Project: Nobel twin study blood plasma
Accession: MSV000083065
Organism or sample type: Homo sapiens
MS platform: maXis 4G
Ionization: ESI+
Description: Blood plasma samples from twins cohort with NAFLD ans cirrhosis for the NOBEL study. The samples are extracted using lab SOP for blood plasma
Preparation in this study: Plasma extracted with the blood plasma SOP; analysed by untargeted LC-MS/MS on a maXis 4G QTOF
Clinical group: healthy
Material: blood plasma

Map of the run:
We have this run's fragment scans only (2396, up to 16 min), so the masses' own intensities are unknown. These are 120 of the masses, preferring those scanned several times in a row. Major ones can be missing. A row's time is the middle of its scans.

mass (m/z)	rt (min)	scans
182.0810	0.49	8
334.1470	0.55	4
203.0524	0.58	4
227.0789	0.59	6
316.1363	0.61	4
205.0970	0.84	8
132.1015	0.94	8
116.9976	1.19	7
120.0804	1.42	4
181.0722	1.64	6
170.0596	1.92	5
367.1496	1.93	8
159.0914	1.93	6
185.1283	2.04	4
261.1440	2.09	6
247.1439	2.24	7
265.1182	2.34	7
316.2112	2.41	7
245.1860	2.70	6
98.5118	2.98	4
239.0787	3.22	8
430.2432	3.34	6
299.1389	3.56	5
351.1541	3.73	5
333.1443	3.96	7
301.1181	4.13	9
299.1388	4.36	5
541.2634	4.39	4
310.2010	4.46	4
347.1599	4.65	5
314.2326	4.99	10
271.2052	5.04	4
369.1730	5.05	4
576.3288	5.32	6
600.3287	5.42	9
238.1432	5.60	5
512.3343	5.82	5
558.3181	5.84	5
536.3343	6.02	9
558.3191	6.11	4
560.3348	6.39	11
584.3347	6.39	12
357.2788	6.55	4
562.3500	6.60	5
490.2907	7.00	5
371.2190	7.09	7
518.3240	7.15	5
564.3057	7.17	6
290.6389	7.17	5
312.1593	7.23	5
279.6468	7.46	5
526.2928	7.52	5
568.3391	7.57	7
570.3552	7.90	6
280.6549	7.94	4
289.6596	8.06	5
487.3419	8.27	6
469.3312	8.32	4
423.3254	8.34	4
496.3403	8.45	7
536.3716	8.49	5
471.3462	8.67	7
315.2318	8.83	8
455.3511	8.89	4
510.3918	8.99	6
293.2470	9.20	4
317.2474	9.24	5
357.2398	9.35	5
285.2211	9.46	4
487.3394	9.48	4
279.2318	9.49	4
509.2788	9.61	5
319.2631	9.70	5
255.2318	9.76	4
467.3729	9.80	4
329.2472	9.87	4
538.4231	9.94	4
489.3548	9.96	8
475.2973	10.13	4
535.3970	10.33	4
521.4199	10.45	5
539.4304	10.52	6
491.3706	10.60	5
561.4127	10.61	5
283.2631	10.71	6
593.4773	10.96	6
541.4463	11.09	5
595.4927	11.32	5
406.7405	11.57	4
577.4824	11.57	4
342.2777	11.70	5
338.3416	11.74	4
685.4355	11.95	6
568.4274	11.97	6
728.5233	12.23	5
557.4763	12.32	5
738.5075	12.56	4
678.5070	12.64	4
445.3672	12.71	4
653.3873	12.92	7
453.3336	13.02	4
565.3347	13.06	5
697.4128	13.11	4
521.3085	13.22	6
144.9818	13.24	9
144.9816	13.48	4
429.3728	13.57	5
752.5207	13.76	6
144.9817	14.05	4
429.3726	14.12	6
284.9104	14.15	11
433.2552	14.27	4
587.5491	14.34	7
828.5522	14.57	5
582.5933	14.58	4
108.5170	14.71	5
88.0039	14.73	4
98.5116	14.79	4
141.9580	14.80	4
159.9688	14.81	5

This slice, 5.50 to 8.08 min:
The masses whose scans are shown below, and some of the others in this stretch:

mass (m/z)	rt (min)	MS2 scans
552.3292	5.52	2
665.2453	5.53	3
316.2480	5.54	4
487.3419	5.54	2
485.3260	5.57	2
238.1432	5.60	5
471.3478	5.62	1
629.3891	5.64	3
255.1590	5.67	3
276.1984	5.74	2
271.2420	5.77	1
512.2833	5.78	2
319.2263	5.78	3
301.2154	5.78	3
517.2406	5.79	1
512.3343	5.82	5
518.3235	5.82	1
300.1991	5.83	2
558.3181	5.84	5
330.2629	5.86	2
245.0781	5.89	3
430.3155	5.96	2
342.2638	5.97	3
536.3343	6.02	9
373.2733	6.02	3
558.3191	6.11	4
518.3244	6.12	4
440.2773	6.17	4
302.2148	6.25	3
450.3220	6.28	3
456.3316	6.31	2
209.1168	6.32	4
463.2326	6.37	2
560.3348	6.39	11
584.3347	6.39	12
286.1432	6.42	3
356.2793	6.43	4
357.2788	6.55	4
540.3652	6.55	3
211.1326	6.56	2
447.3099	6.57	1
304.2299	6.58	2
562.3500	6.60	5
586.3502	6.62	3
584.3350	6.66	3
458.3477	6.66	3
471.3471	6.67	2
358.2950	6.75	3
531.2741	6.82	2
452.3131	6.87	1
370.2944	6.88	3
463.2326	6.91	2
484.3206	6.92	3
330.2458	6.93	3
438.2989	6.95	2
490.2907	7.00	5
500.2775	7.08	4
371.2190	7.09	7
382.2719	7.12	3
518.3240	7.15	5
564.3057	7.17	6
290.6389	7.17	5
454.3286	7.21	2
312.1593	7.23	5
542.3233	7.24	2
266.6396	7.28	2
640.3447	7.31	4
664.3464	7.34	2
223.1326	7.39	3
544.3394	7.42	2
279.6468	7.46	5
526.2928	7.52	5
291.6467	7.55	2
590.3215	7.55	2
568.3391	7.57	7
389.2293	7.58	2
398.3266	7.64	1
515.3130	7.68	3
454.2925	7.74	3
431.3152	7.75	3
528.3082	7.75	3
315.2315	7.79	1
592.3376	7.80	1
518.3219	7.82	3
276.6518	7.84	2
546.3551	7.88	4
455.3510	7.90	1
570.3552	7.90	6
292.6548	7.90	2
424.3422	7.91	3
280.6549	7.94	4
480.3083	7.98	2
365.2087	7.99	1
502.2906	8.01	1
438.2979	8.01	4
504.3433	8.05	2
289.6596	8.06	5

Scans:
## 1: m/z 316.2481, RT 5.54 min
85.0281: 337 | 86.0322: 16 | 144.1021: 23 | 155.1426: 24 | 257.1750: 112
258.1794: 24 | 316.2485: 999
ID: Fragments are those of a acylcarnitine. Mass fits CAR 10:0, C17H33NO4, as [M+H]+.
Peak assignments: m/z 316.2485 C17H34NO4+ (precursor) | m/z 257.1750 C14H25O4+ loss of C3H9N | m/z 155.1426 C10H19O+ loss of C7H15NO3 | m/z 144.1021 C7H14NO2+ loss of C10H20O2 | m/z 85.0281 C4H5O2+

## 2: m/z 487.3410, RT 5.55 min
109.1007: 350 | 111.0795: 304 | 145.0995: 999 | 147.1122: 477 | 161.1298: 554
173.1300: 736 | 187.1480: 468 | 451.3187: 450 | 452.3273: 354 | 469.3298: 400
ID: Composition C30H47O5+; not identified further. Much of the strong signal is not assigned to this ion.

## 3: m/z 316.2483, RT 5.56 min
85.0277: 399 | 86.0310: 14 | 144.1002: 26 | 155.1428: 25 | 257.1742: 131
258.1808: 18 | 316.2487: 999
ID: Lipid: CAR 10:0 (C17H33NO4, [M+H]+). Branching and the place of the chain on the backbone are not determined.
Peak assignments: m/z 316.2487 C17H34NO4+ (precursor) | m/z 257.1742 C14H25O4+ loss of C3H9N | m/z 155.1428 C10H19O+ loss of C7H15NO3 | m/z 85.0277 C4H5O2+

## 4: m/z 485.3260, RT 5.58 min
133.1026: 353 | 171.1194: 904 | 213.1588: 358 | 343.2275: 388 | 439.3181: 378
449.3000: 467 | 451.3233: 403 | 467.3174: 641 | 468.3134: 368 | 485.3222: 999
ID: Composition C30H45O5+; not identified further.

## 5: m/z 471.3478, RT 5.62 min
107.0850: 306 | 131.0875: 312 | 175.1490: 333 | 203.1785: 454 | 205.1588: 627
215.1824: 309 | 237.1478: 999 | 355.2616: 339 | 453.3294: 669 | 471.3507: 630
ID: By mass alone: 107.0850 C8H11+. No confident formula. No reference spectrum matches.

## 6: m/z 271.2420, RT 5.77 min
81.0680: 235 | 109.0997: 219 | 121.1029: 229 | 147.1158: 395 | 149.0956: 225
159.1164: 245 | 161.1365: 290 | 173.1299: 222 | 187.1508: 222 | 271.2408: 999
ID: By mass alone: 159.1164 C12H15+. No confident formula. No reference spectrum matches.

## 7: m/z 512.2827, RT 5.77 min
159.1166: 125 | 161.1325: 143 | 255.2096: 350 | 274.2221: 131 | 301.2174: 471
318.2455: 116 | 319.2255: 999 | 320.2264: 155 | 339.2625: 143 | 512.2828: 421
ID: By mass alone: 161.1325 C12H17+, 159.1166 C12H15+. No confident formula. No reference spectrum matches.

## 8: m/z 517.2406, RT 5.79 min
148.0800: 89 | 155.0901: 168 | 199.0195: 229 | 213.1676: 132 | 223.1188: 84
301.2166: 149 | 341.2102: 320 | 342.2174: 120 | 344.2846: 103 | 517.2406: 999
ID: Ion formula probably C26H38NaO9+. A better scan would help confirm this.

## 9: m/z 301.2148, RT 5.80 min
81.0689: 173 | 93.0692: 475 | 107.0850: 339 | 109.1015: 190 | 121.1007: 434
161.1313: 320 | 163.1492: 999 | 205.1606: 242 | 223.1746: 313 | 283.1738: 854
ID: Ion formula probably C20H29O2+. A better scan would help confirm this.

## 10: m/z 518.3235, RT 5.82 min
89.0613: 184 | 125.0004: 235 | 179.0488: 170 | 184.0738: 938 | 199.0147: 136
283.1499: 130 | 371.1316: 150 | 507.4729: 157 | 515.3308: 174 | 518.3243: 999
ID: C26H49NO7P+; most likely C26H48NO7P as [M+H]+. No structure assigned.

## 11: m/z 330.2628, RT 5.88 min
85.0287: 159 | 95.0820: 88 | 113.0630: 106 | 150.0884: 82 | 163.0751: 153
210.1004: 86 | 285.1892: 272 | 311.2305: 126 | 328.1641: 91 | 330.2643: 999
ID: Composition C18H36NO4+; not identified further. A better scan would help confirm this.

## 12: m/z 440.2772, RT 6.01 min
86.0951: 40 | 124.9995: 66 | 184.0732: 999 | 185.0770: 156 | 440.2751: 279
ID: Lipid: LPC 12:0 (C20H42NO7P, [M+H]+). The spectrum gives chain length, not branching or attachment site.
Peak assignments: m/z 440.2751 C20H43NO7P+ (precursor) | m/z 184.0732 C5H15NO4P+ | m/z 124.9995 C2H6O4P+

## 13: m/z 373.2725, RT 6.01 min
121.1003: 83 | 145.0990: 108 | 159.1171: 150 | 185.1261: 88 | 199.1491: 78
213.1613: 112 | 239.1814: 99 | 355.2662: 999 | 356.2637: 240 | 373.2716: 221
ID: Ion formula probably C24H37O3+.

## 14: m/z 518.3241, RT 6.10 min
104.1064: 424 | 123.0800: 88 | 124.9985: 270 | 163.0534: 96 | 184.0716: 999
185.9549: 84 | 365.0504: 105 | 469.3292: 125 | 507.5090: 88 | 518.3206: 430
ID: Level 3: LPC 18:3 | C26H48NO7P | [M+H]+.
Peak assignments: m/z 518.3206 C26H49NO7P+ (precursor) | m/z 163.0534 C13H7+ | m/z 124.9985 C2H6O4P+ | m/z 123.0800 C8H11O+ | m/z 104.1064 C5H14NO+

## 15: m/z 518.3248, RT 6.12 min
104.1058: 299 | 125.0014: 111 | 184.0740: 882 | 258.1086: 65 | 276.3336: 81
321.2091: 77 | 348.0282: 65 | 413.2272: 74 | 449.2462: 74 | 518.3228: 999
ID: lysophosphatidylcholine; LPC 18:3; C26H48NO7P; [M+H]+.
Peak assignments: m/z 518.3228 C26H49NO7P+ (precursor) | m/z 258.1086 C8H21NO6P+ | m/z 104.1058 C5H14NO+

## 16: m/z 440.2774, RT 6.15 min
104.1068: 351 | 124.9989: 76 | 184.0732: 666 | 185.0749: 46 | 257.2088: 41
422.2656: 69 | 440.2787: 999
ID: Level 3: LPC 12:0 | C20H42NO7P | [M+H]+.
Peak assignments: m/z 440.2787 C20H43NO7P+ (precursor) | m/z 422.2656 C20H41NO6P+ loss of H2O | m/z 184.0732 C5H15NO4P+ | m/z 124.9989 C2H6O4P+ | m/z 104.1068 C5H14NO+

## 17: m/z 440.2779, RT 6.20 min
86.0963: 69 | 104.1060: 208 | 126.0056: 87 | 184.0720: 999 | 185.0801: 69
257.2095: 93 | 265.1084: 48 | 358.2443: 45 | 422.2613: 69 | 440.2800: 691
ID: LPC 12:0, C20H42NO7P, [M+H]+; lysophosphatidylcholine by its class-specific fragments.
Peak assignments: m/z 440.2800 C20H43NO7P+ (precursor) | m/z 257.2095 C15H29O3+ loss of C5H14NO4P | m/z 185.0801 C9H13O4+ | m/z 184.0720 C5H15NO4P+ | m/z 104.1060 C5H14NO+ | m/z 86.0963 C5H12N+

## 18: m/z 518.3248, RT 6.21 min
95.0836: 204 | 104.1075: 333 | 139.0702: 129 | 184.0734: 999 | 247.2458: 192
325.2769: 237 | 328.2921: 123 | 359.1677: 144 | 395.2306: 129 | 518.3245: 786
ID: Level 3: LPC 18:3 | C26H48NO7P | [M+H]+. Double-bond position and branching are not determined.
Peak assignments: m/z 518.3245 C26H49NO7P+ (precursor) | m/z 184.0734 C5H15NO4P+ | m/z 104.1075 C5H14NO+

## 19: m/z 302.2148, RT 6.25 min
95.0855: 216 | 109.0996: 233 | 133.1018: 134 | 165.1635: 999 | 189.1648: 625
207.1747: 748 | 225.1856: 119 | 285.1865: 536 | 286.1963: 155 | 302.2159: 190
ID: Composition C16H32NO2S+; not identified further. Confidence 0.97. Likely class: Fatty Acyls.
Peak assignments: m/z 302.2159 C16H32NO2S+ (precursor) | m/z 285.1865 C16H29O2S+ loss of NH3 | m/z 207.1747 C14H23O+ | m/z 165.1635 C12H21+ loss of C4H11NO2S | m/z 95.0855 C7H11+

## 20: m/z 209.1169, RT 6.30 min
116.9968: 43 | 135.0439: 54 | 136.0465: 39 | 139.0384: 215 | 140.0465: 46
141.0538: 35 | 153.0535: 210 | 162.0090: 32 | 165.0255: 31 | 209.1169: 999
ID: Composition C12H17O3+; not identified further. Confidence 1.00.
Peak assignments: m/z 209.1169 C12H17O3+ (precursor) | m/z 153.0535 C8H9O3+ loss of C4H8 | m/z 141.0538 C7H9O3+ loss of C5H8 | m/z 140.0465 C7H8O3+• | m/z 139.0384 C7H7O3+ loss of C5H10 | m/z 135.0439 C8H7O2+ loss of C4H10O

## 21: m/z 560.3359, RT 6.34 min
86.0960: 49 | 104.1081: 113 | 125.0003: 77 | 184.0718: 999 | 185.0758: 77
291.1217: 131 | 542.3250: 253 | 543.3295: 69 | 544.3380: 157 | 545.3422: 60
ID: Composition C28H51NO8P+; not identified further. Confidence 0.99. Likely class: Glycerophospholipids.
Peak assignments: m/z 291.1217 C16H19O5+ | m/z 125.0003 C2H6O4P+ | m/z 86.0960 C5H12N+

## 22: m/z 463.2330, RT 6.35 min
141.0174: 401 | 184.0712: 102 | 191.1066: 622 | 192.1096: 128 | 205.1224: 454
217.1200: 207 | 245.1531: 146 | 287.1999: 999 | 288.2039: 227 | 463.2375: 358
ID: Composition C25H35O8+; not identified further. Confidence 0.98.
Peak assignments: m/z 287.1999 C19H27O2+ loss of C6H8O6 | m/z 245.1531 C16H21O2+ | m/z 205.1224 C13H17O2+ | m/z 191.1066 C12H15O2+ | m/z 141.0174 C6H5O4+

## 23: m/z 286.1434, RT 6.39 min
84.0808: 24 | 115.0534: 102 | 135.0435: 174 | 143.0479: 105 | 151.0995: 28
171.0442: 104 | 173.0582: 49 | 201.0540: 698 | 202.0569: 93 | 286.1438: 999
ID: Neutral formula C17H19NO3 ([M+H]+); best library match Piperine, SMILES O=C(C=CC=Cc1ccc2c(c1)OCO2)N1CCCCC1.
Peak assignments: m/z 286.1438 C17H20NO3+ (precursor) | m/z 201.0540 C12H9O3+ from *C(=O)C=CC=Cc1ccc2c(c1)OCO2 | m/z 171.0442 C11H7O2+ loss of C6H13NO | m/z 143.0479 C10H7O+ loss of C7H13NO2 | m/z 135.0435 C8H7O2+ loss of C9H13NO | m/z 115.0534 C9H7+ loss of C8H13NO3 | m/z 84.0808 C5H10N+ tetrahydropyridinium (piperidine type)

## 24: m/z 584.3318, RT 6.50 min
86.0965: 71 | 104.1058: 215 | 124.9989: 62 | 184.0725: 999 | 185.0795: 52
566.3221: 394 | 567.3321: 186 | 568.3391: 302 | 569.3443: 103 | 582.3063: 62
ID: C30H51NO8P+; most likely C30H50NO8P as [M+H]+. No structure assigned. Confidence 0.92. Likely class: Glycerophospholipids.
Peak assignments: m/z 567.3321 C30H50NO7P+• | m/z 566.3221 C30H49NO7P+ loss of H2O | m/z 185.0795 C9H13O4+ | m/z 184.0725 C5H15NO4P+ | m/z 124.9989 C2H6O4P+ | m/z 104.1058 C5H14NO+ | m/z 86.0965 C5H12N+

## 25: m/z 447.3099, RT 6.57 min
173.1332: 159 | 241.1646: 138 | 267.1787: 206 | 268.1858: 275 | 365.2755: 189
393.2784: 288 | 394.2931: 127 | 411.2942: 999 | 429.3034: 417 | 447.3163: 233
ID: Composition C27H43O5+; not identified further.

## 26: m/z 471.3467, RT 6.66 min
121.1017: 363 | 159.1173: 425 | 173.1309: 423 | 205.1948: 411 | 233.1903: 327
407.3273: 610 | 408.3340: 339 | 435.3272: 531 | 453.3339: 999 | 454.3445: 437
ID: Ion formula probably C30H47O4+. A better scan would help confirm this.

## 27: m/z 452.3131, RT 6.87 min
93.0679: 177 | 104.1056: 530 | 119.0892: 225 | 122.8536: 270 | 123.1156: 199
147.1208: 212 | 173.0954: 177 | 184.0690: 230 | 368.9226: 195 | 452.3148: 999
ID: Ion formula probably C22H47NO6P+.

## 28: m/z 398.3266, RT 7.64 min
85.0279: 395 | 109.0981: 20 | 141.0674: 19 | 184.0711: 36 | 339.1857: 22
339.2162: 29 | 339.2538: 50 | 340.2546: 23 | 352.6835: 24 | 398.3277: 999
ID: Composition C23H44NO4+; not identified further. Confidence 0.97. Likely class: Fatty Acyls.
Peak assignments: m/z 398.3277 C23H44NO4+ (precursor) | m/z 85.0279 C4H5O2+

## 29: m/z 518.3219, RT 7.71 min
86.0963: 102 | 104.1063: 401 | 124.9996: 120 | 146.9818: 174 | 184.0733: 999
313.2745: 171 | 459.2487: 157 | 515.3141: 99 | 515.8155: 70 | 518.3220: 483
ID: Composition C24H50NNaO7P+; not identified further. Confidence 1.00. Likely class: Glycerophospholipids.
Peak assignments: m/z 518.3220 C24H50NNaO7P+ (precursor) | m/z 459.2487 C21H41NaO7P+ loss of C3H9N | m/z 313.2745 C22H35N+• | m/z 146.9818 C2H5NaO4P+ | m/z 104.1063 C5H14NO+ | m/z 86.0963 C5H12N+

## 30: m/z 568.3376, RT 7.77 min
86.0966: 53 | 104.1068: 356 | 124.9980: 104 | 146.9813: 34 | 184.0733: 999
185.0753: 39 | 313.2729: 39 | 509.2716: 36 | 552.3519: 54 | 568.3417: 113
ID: Probably LPC 22:6, C30H50NO7P, as [M+H]+. Confidence 0.82.
Peak assignments: m/z 568.3417 C30H51NO7P+ (precursor) | m/z 184.0733 C5H15NO4P+ | m/z 104.1068 C5H14NO+ | m/z 86.0966 C5H12N+

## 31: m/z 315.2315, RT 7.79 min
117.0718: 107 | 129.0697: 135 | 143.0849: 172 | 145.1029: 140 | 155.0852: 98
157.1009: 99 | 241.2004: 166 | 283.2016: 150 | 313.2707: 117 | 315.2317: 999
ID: By mass alone: 157.1009 C12H13+, 155.0852 C12H11+, 143.0849 C11H11+, 129.0697 C10H9+. No confident formula. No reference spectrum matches.

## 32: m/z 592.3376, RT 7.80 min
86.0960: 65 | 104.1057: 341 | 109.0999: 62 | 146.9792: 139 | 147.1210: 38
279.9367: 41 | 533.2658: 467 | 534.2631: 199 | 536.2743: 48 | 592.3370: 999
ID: Ion formula probably C30H52NNaO7P+.

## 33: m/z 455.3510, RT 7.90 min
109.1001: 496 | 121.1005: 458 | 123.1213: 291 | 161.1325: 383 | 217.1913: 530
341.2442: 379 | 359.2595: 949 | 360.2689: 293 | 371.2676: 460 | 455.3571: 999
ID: By mass alone: 161.1325 C12H17+, 121.1005 C9H13+. No confident formula. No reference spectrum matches.

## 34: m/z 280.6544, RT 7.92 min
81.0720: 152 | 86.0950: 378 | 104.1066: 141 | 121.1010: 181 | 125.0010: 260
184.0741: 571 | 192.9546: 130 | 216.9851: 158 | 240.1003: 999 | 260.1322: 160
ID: Reads as inorganic or metal-containing ion. A better scan would help confirm this. Confidence 0.77.

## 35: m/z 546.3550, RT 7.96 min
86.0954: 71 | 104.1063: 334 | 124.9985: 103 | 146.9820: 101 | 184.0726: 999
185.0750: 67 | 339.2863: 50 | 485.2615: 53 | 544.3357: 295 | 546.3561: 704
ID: Probably LPC 20:3, C28H52NO7P, as [M+H]+. Confidence 0.72.
Peak assignments: m/z 546.3561 C28H53NO7P+ (precursor) | m/z 184.0726 C5H15NO4P+ | m/z 104.1063 C5H14NO+ | m/z 86.0954 C5H12N+

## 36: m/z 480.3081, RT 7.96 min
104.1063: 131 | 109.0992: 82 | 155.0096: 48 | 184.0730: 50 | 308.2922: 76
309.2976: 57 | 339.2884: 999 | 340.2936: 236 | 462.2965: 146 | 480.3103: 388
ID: Fragments are those of a lysophosphatidylethanolamine. Mass fits LPE 18:1, C23H46NO7P, as [M+H]+.
Peak assignments: m/z 480.3103 C23H47NO7P+ (precursor) | m/z 462.2965 C23H45NO6P+ loss of H2O | m/z 339.2884 C21H39O3+ loss of C2H8NO4P | m/z 155.0096 C3H8O5P+

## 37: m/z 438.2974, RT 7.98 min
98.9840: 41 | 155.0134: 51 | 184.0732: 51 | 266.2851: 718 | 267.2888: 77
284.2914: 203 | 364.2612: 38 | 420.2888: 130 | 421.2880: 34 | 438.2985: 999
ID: Composition C21H45NO6P+; not identified further. A better scan would help confirm this.

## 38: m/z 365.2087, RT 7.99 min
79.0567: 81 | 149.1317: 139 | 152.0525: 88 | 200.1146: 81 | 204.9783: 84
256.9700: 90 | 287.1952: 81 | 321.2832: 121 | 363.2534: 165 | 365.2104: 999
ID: By mass alone: 149.1317 C11H17+. No confident formula. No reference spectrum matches.

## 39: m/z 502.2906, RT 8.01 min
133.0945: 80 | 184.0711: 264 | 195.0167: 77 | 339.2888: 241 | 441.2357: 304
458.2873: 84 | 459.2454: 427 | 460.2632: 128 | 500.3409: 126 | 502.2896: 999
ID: Elutes with scan 36, and the two masses fit one molecule, C23H46NO7P, as [M+H]+ there and [M+Na]+ here. Tentatively the lipid LPE 18:1 (C23H46NO7P, [M+Na]+).

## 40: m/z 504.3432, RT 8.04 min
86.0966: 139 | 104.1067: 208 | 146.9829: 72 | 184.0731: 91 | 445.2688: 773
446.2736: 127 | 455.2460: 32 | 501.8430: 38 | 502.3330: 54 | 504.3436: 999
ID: Tentatively the lipid LPC 18:1 (C26H52NO7P, [M+H-H2O]+). Confidence 0.56.
Peak assignments: m/z 504.3436 C26H51NO6P+ (precursor) | m/z 445.2688 C23H42O6P+ loss of C3H9N | m/z 184.0731 C5H15NO4P+ | m/z 146.9829 C4H4O4P+ | m/z 104.1067 C5H14NO+ | m/z 86.0966 C5H12N+

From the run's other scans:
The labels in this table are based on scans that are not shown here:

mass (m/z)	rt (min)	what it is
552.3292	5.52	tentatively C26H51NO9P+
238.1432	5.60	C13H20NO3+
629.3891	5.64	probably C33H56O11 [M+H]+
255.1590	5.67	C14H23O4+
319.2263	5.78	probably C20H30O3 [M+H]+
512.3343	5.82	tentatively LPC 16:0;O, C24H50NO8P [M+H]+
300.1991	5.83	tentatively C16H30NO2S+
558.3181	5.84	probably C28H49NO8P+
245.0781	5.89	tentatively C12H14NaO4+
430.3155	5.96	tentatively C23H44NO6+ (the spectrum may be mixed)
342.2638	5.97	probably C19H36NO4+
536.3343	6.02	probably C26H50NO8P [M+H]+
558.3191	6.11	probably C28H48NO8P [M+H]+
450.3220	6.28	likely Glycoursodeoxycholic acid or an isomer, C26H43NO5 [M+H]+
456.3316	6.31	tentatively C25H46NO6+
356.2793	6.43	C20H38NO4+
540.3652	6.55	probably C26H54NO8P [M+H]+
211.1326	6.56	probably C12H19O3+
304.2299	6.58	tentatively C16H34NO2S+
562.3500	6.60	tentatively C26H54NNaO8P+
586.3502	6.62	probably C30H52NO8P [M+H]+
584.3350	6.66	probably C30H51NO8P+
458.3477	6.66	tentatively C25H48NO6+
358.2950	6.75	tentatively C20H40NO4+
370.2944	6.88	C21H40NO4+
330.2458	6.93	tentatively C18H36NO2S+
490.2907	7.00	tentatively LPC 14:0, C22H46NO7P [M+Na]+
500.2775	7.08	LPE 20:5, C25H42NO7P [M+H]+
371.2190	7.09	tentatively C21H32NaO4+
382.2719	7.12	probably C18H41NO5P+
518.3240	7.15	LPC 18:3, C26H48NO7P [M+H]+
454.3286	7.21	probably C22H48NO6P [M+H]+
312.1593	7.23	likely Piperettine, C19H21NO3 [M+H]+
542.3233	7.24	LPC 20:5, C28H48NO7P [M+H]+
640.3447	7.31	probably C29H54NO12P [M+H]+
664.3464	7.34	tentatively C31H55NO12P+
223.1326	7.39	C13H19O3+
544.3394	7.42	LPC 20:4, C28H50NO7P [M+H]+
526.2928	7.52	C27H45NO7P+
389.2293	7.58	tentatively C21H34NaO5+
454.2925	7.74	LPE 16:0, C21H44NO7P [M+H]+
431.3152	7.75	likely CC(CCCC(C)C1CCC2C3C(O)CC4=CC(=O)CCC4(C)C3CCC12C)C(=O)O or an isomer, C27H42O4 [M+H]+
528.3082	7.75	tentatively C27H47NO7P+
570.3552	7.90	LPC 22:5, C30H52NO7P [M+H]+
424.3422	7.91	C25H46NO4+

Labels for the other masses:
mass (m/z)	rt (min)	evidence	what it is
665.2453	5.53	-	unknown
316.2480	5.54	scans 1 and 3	CAR 10:0, C17H33NO4 [M+H]+
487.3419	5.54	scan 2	probably C30H47O5+ (the spectrum may be mixed)
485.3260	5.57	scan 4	probably C30H45O5+
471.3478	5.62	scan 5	unknown
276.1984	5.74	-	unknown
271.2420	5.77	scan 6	unknown
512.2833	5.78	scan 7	unknown
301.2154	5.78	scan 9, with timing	probably [M+H-H2O]+ of the molecule that gives 319.2263 (C20H30O3)
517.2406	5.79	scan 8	tentatively C26H38NaO9+
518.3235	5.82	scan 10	probably C26H48NO7P [M+H]+
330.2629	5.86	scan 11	probably C18H36NO4+
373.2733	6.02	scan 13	tentatively C24H37O3+
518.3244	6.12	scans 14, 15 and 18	LPC 18:3, C26H48NO7P [M+H]+
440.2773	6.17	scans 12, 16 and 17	LPC 12:0, C20H42NO7P [M+H]+
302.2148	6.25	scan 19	C16H32NO2S+
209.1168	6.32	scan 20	C12H17O3+
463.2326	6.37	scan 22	C25H35O8+
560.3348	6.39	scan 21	C28H51NO8P+
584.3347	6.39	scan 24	probably C30H50NO8P [M+H]+
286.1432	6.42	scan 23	putatively Piperine, C17H19NO3 [M+H]+
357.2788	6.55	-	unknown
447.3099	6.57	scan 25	probably C27H43O5+
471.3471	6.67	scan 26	tentatively C30H47O4+
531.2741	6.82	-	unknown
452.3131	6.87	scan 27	tentatively C22H47NO6P+
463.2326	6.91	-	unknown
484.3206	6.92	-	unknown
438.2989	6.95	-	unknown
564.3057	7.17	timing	probably [M+Na]+ of the molecule that gives 542.3233 (LPC 20:5)
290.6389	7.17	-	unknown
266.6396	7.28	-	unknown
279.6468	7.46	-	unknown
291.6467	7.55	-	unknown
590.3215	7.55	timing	probably [M+Na]+ of the molecule that gives 568.3391 (likely LPC 22:6)
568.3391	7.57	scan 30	likely LPC 22:6, C30H50NO7P [M+H]+
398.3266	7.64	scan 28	C23H44NO4+
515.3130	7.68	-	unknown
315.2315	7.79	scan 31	unknown
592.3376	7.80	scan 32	tentatively C30H52NNaO7P+
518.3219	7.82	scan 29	C24H50NNaO7P+
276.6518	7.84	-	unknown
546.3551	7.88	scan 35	likely LPC 20:3, C28H52NO7P [M+H]+
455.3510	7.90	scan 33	unknown
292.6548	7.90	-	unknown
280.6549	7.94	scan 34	probably an inorganic or metal-containing ion
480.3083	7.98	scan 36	LPE 18:1, C23H46NO7P [M+H]+
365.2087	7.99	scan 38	unknown
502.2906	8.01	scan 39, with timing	probably [M+Na]+ of the molecule that gives 480.3083 (LPE 18:1)
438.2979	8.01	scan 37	probably C21H45NO6P+
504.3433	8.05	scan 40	tentatively LPC 18:1, C26H52NO7P [M+H-H2O]+
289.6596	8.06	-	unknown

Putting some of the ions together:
- At 5.78 min, 2 masses probably come from one molecule, C20H30O3: 319.2263 [M+H]+ and 301.2154 [M+H-H2O]+.
- At 7.24 min, 2 masses probably come from one molecule, LPC 20:5 (C28H48NO7P): 542.3233 [M+H]+ and 564.3057 [M+Na]+.
- At 7.57 min, 2 masses probably come from one molecule, likely LPC 22:6 (C30H50NO7P): 568.3391 [M+H]+ and 590.3215 [M+Na]+.
- At 7.98 min, 2 masses probably come from one molecule, LPE 18:1 (C23H46NO7P): 480.3083 [M+H]+ and 502.2906 [M+Na]+.